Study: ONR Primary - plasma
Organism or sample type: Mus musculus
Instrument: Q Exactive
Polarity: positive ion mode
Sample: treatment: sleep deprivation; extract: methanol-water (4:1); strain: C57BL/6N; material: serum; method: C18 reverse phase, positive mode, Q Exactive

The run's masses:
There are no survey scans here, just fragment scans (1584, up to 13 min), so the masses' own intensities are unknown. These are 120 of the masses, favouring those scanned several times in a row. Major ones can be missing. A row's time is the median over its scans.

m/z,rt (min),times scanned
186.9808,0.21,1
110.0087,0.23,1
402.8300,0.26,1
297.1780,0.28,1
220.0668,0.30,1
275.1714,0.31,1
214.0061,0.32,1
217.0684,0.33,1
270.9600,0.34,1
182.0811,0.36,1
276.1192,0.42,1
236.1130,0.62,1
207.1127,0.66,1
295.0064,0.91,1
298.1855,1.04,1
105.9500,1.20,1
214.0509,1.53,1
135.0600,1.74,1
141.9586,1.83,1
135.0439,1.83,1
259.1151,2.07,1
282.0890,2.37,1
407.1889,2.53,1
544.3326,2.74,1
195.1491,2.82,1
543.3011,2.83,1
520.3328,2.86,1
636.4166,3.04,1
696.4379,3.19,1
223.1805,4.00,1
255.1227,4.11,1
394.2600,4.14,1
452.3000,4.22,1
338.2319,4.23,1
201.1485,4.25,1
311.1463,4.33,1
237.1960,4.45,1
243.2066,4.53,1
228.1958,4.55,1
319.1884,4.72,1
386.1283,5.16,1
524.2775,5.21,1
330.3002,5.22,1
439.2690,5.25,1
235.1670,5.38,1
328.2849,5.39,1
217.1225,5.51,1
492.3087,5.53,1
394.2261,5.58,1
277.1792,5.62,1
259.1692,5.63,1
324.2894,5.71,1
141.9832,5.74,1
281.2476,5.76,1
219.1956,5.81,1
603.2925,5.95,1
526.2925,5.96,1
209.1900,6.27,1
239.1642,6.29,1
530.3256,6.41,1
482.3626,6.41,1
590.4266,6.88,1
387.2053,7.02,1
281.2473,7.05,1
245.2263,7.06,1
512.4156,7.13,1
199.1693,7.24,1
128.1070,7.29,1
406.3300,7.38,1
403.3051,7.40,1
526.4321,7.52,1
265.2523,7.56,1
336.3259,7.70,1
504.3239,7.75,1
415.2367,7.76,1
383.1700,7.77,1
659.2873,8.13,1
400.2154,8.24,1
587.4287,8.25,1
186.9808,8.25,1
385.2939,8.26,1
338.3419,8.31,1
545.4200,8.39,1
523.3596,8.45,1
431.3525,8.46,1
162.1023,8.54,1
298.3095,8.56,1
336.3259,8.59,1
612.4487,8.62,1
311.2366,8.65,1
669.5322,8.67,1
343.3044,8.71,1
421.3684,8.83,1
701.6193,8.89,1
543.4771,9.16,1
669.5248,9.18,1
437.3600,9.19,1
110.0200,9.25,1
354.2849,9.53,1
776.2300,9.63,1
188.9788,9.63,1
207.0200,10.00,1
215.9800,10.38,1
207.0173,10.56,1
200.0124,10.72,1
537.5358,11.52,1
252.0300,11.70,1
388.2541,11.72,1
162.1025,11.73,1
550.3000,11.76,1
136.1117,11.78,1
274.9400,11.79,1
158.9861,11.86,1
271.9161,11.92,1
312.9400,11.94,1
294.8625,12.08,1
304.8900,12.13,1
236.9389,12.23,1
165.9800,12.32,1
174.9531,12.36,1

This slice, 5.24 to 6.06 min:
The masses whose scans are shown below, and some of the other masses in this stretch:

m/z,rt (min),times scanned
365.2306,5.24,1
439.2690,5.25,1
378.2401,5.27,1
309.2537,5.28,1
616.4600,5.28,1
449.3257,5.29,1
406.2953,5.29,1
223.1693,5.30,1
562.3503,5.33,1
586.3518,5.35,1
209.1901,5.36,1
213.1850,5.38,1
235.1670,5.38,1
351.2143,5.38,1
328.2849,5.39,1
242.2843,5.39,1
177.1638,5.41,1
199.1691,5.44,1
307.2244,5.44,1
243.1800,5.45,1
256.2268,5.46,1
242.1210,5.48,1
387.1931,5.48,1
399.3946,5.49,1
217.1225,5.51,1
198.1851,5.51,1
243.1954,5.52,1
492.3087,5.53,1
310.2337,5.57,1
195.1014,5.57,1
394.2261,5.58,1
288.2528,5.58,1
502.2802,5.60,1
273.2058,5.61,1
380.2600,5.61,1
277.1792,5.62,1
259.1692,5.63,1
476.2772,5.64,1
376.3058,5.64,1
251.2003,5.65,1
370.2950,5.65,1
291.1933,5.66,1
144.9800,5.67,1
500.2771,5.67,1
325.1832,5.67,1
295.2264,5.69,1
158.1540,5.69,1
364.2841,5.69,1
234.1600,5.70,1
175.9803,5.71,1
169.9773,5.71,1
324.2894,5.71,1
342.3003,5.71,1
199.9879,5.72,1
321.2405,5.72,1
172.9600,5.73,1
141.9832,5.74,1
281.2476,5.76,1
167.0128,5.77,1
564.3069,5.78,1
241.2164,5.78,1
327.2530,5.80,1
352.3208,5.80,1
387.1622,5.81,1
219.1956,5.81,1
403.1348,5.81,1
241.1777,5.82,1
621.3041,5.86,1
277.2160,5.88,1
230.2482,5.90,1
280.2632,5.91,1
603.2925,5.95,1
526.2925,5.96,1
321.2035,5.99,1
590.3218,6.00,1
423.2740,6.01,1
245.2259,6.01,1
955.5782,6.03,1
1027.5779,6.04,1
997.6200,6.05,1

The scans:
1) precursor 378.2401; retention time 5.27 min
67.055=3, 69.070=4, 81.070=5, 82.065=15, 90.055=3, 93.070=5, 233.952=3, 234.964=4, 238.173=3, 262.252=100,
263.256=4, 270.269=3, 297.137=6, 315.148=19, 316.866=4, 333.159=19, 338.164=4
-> Best ion formula, uncertain: C18H37NO5P+.

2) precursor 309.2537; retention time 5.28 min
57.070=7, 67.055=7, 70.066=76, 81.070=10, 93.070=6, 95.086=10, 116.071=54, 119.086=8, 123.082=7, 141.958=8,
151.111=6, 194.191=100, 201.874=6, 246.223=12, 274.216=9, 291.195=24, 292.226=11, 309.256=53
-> Best ion formula, uncertain: C18H33N2O2+. Confidence 0.88.

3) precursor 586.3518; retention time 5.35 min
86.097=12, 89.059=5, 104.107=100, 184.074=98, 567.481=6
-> Likely the lipid PC 22:4 (C30H52NO8P, [M+H]+). Confidence 0.78.

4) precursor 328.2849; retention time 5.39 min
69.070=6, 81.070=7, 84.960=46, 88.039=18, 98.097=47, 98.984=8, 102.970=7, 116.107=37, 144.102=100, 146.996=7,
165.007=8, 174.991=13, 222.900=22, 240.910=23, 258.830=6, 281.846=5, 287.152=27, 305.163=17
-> The ion is C19H38NO3+. Confidence 0.97.

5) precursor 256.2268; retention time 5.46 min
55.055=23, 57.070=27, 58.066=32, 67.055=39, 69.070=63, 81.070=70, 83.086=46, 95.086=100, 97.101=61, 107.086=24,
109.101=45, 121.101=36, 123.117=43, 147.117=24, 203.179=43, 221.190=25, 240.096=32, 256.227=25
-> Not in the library, but it fragments like FA 16:1 offset by +0.9952 = +N -CH. (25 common, 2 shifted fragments) That gives C15H29NO2 ([M+H]+). Treat the relationship as a lead only.

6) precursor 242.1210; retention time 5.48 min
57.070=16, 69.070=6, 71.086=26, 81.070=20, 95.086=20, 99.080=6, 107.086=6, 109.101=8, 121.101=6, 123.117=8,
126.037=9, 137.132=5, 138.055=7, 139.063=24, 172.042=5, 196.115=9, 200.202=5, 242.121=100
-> Ion C12H20NO2S+; neutral C12H19NO2S, RDBE 4; structure open.

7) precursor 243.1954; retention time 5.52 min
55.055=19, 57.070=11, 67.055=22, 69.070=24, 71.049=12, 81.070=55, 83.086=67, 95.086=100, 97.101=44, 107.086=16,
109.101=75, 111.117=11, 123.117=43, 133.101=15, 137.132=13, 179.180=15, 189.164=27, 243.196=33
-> Ion C14H27O3+, likely [M+H]+ of C14H26O3; structure open. Confidence 0.92. Class: Fatty Acyls.
Chance of each structure for C14H26O3 [M+H]+:
13-keto myristic acid, CC(=O)CCCCCCCCCCCC(=O)O (0.12)
not listed (0.88)

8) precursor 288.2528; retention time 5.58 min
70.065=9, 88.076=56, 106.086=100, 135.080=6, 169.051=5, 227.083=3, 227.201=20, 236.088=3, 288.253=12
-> Lauryl diethanolamide, C16H33NO3, [M+H]+, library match (level 2). SMILES CCCCCCCCCCCC(=O)N(CCO)CCO Branching and double-bond position are not determined by this spectrum.

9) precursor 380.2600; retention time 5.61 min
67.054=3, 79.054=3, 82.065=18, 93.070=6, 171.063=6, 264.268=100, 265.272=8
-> Fragments with one fitting formula: 93.070 C7H9+, 82.065 C5H8N+.

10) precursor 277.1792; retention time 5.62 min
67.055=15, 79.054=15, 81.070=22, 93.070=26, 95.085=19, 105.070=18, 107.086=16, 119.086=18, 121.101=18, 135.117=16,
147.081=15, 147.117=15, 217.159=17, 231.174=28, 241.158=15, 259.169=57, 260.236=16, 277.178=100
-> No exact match. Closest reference: parthenolide, C=C1C(=O)OC2C1CCC(C)=CCCC1(C)OC21 ([M+H]+ 249.1485), shifted by +28.0313 (+C2H4). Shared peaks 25, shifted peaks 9. That gives C17H24O3 ([M+H]+). The scaffold is a hypothesis.

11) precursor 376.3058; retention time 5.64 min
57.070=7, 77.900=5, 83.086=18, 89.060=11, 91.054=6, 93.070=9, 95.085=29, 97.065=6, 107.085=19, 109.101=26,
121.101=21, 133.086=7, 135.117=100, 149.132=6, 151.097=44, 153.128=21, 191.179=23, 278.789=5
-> Ion C20H42NO5+, likely [M+NH4]+ of C20H38O5; structure open. Confidence 0.89.

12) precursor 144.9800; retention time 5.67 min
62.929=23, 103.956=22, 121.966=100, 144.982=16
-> Likely inorganic or metal-containing ion. This scan alone may not settle the call. Confidence 0.78.

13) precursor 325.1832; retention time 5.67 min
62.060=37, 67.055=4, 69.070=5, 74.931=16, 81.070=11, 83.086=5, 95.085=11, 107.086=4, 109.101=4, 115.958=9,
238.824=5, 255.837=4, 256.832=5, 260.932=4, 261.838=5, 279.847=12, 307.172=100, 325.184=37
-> Precursor loses H2O to 307.172. Fragments with one fitting formula: 95.085 C7H11+, 81.070 C6H9+, 62.060 C2H8NO+.

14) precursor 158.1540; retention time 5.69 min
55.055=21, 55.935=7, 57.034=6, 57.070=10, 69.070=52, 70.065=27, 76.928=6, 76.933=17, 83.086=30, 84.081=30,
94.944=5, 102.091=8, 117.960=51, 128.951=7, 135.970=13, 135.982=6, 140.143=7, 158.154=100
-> Precursor loses H2O to 140.143, C4H8 to 102.091. Ion C9H20NO+, likely [M+H]+ of C9H19NO; structure open. Confidence 0.77.

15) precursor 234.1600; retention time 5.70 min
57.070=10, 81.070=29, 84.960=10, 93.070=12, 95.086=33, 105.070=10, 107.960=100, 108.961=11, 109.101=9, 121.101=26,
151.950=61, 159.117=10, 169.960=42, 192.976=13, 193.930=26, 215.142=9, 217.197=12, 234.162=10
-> Fragments with one fitting formula: 121.101 C9H13+, 105.070 C8H9+, 95.086 C7H11+, 93.070 C7H9+, 81.070 C6H9+.

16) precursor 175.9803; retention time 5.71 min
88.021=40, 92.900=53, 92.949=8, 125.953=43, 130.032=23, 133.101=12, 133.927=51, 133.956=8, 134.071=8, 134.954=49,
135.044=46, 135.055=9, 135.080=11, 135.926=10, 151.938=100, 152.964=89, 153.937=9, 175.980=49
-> Likely inorganic or metal-containing ion. Confidence 0.80.

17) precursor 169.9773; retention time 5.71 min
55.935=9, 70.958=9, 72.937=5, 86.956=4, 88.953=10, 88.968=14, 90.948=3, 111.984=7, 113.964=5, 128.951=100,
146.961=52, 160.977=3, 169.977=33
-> Likely inorganic or metal-containing ion. Confidence 0.80.

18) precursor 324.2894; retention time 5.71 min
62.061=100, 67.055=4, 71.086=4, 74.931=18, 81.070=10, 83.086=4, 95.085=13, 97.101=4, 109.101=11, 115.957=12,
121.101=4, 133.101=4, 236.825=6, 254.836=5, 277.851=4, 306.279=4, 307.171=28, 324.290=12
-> Lipid: NAE 18:2 (C20H37NO2, [M+H]+). Double-bond position and branching are not determined.

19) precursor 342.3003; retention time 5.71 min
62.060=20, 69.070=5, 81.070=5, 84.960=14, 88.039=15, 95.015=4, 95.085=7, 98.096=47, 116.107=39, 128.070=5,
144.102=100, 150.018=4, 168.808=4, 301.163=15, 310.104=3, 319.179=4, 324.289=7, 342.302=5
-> The ion is C20H40NO3+. Confidence 0.95.

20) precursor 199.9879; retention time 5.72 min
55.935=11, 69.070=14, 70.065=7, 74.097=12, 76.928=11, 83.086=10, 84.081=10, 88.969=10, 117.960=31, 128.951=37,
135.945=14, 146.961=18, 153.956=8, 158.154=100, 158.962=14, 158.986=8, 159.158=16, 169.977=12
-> Likely inorganic or metal-containing ion. Confidence 0.80.

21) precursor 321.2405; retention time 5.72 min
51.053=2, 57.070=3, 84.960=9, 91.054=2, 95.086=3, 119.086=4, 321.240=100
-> Best ion formula, uncertain: C18H34NaO3+. This scan alone may not settle the call. Confidence 0.82.
Chance of each structure for C18H34O3 [M+Na]+:
FA 18:1+1O, CCCCCCCCC1OC1CCCCCCCC(=O)O (0.38)
12-Oxooctadecanoic acid, CCCCCCC(=O)CCCCCCCCCCC(=O)O (0.05)
10-Oxooctadecanoic acid, CCCCCCCCC(=O)CCCCCCCCC(=O)O (0.03)
not listed (0.54)

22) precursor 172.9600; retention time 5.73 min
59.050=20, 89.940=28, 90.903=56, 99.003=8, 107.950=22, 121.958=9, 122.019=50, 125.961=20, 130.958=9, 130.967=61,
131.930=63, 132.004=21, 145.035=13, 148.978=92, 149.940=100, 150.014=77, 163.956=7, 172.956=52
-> Likely inorganic or metal-containing ion. Confidence 0.80.

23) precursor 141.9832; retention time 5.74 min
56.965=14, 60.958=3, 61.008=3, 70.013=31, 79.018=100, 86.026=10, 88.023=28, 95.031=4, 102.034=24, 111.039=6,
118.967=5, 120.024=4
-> Fragments with one fitting formula: 79.018 C5H3O+.

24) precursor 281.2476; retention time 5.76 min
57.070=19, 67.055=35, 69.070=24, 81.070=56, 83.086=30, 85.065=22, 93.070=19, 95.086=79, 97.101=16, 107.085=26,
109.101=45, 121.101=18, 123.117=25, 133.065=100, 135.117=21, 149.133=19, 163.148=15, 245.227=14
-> Precursor loses 2 H2O to 245.227. The ion is C18H33O2+. Confidence 1.00.

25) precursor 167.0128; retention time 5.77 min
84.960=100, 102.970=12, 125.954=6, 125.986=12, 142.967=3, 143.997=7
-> Likely inorganic or metal-containing ion. Confidence 0.80.

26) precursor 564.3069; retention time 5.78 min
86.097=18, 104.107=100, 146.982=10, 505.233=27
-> Precursor loses C3H9N to 505.233. A weak lead: LPC 20:5, C28H48NO7P, [M+Na]+. Confidence 0.51.

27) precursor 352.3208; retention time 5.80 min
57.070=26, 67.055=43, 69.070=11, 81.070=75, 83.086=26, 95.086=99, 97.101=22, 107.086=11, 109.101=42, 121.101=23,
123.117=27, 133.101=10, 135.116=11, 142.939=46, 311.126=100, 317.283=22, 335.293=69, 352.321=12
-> The ion is C22H42NO2+. Confidence 0.99.

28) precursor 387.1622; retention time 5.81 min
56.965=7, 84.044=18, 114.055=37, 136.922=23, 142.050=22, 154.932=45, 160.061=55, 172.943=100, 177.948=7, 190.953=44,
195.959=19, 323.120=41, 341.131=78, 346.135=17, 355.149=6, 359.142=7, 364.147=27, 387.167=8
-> Fragments with one fitting formula: 160.061 C6H10NO4+, 142.050 C6H8NO3+, 114.055 C5H8NO2+, 84.044 C4H6NO+. Commonly read as 84.044 (glutamate or glutamine fragment), though other structures fit.

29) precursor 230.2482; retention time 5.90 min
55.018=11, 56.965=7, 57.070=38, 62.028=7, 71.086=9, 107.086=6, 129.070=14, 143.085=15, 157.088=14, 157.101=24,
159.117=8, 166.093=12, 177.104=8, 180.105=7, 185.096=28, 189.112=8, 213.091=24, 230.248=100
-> Best ion formula, uncertain: C14H32NO+.

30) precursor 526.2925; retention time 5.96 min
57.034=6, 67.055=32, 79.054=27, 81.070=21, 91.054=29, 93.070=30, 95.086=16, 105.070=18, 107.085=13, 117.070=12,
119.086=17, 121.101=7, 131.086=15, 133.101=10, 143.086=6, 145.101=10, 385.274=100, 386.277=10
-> LPE 22:6, C27H44NO7P, [M+H]+; lysophosphatidylethanolamine by its class-specific fragments. Double-bond position and branching are not determined.

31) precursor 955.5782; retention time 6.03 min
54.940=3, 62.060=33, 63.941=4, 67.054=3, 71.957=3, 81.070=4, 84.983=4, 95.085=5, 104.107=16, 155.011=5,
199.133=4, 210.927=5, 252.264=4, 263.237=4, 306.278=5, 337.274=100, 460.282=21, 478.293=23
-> The ion is C46H89N2O14P2+. Confidence 0.91. Class: Glycerophospholipids.

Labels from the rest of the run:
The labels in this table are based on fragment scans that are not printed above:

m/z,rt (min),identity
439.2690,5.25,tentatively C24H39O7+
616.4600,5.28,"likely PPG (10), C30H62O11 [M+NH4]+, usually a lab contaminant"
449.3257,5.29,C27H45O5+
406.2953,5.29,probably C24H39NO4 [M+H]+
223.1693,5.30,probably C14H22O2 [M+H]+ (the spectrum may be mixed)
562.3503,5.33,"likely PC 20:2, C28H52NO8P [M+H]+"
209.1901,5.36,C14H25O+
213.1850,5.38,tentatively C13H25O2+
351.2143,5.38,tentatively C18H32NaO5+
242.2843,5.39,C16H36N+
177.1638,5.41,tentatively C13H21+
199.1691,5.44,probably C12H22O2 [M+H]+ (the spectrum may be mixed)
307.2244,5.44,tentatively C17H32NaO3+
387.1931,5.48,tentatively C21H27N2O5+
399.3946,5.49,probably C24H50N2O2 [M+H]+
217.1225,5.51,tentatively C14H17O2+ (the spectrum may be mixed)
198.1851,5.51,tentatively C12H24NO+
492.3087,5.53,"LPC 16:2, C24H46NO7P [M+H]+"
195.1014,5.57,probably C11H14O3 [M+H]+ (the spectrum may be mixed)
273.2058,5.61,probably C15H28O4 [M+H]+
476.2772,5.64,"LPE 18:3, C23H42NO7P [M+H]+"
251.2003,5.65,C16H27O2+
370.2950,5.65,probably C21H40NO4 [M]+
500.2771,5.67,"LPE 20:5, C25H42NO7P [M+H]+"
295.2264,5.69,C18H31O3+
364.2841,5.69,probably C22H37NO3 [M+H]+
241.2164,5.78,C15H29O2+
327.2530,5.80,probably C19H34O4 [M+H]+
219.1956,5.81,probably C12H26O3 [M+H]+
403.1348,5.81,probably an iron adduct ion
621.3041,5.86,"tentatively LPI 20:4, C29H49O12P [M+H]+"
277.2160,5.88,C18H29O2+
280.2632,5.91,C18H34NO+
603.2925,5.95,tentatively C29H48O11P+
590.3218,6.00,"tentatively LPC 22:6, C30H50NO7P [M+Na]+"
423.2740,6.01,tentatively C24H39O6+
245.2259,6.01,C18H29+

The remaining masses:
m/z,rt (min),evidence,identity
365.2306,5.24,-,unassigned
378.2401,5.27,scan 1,tentatively C18H37NO5P+
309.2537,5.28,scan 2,tentatively C18H33N2O2+
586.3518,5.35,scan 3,"likely PC 22:4, C30H52NO8P [M+H]+"
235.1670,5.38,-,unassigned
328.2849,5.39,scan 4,C19H38NO3+
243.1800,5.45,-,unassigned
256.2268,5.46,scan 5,probably C15H29NO2 [M+H]+
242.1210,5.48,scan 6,C12H20NO2S+
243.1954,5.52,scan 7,probably C14H26O3 [M+H]+
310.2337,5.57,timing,"probably [M+Na]+ of the molecule that gives 288.2528 (putatively Lauryl diethanolamide or an isomer), usually a lab contaminant"
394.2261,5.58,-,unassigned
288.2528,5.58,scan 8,"putatively Lauryl diethanolamide or an isomer, C16H33NO3 [M+H]+, usually a lab contaminant"
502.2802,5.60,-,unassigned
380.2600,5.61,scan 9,unassigned
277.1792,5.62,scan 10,probably C17H24O3 [M+H]+
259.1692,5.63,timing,probably [M+H-H2O]+ of the molecule that gives 277.1792 (C17H24O3)
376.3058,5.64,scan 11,probably C20H38O5 [M+NH4]+
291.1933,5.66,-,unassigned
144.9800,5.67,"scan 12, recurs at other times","probably an inorganic or metal-containing ion (perhaps background, or a peak's tail)"
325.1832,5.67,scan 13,unassigned
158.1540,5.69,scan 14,probably C9H19NO [M+H]+
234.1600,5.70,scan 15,unassigned
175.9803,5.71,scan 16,probably an inorganic or metal-containing ion
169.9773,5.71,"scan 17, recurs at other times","probably an inorganic or metal-containing ion (perhaps background, or a peak's tail)"
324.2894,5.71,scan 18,"NAE 18:2, C20H37NO2 [M+H]+"
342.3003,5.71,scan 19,C20H40NO3+
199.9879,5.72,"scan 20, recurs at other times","probably an inorganic or metal-containing ion (perhaps background, or a peak's tail)"
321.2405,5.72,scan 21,tentatively C18H34NaO3+
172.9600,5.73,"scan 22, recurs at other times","probably an inorganic or metal-containing ion (perhaps background, or a peak's tail)"
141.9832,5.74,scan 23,unassigned
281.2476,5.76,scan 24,C18H33O2+
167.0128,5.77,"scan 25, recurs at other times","probably an inorganic or metal-containing ion (perhaps background, or a peak's tail)"
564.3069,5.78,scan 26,"tentatively LPC 20:5, C28H48NO7P [M+Na]+"
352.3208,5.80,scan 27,C22H42NO2+
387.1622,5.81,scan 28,unassigned
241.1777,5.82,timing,probably [M+Na]+ of the molecule that gives 219.1956 (C12H26O3)
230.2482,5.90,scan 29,tentatively C14H32NO+
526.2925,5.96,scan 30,"LPE 22:6, C27H44NO7P [M+H]+"
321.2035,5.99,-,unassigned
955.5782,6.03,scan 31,C46H89N2O14P2+
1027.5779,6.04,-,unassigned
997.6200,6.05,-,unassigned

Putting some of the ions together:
- At 5.58 min, 2 masses probably come from one molecule, putatively Lauryl diethanolamide or an isomer (C16H33NO3), usually a lab contaminant: 288.2528 [M+H]+ and 310.2337 [M+Na]+.
- At 5.62 min, 2 masses probably come from one molecule, C17H24O3: 277.1792 [M+H]+ and 259.1692 [M+H-H2O]+.
- At 5.81 min, 2 masses probably come from one molecule, C12H26O3: 219.1956 [M+H]+ and 241.1777 [M+Na]+.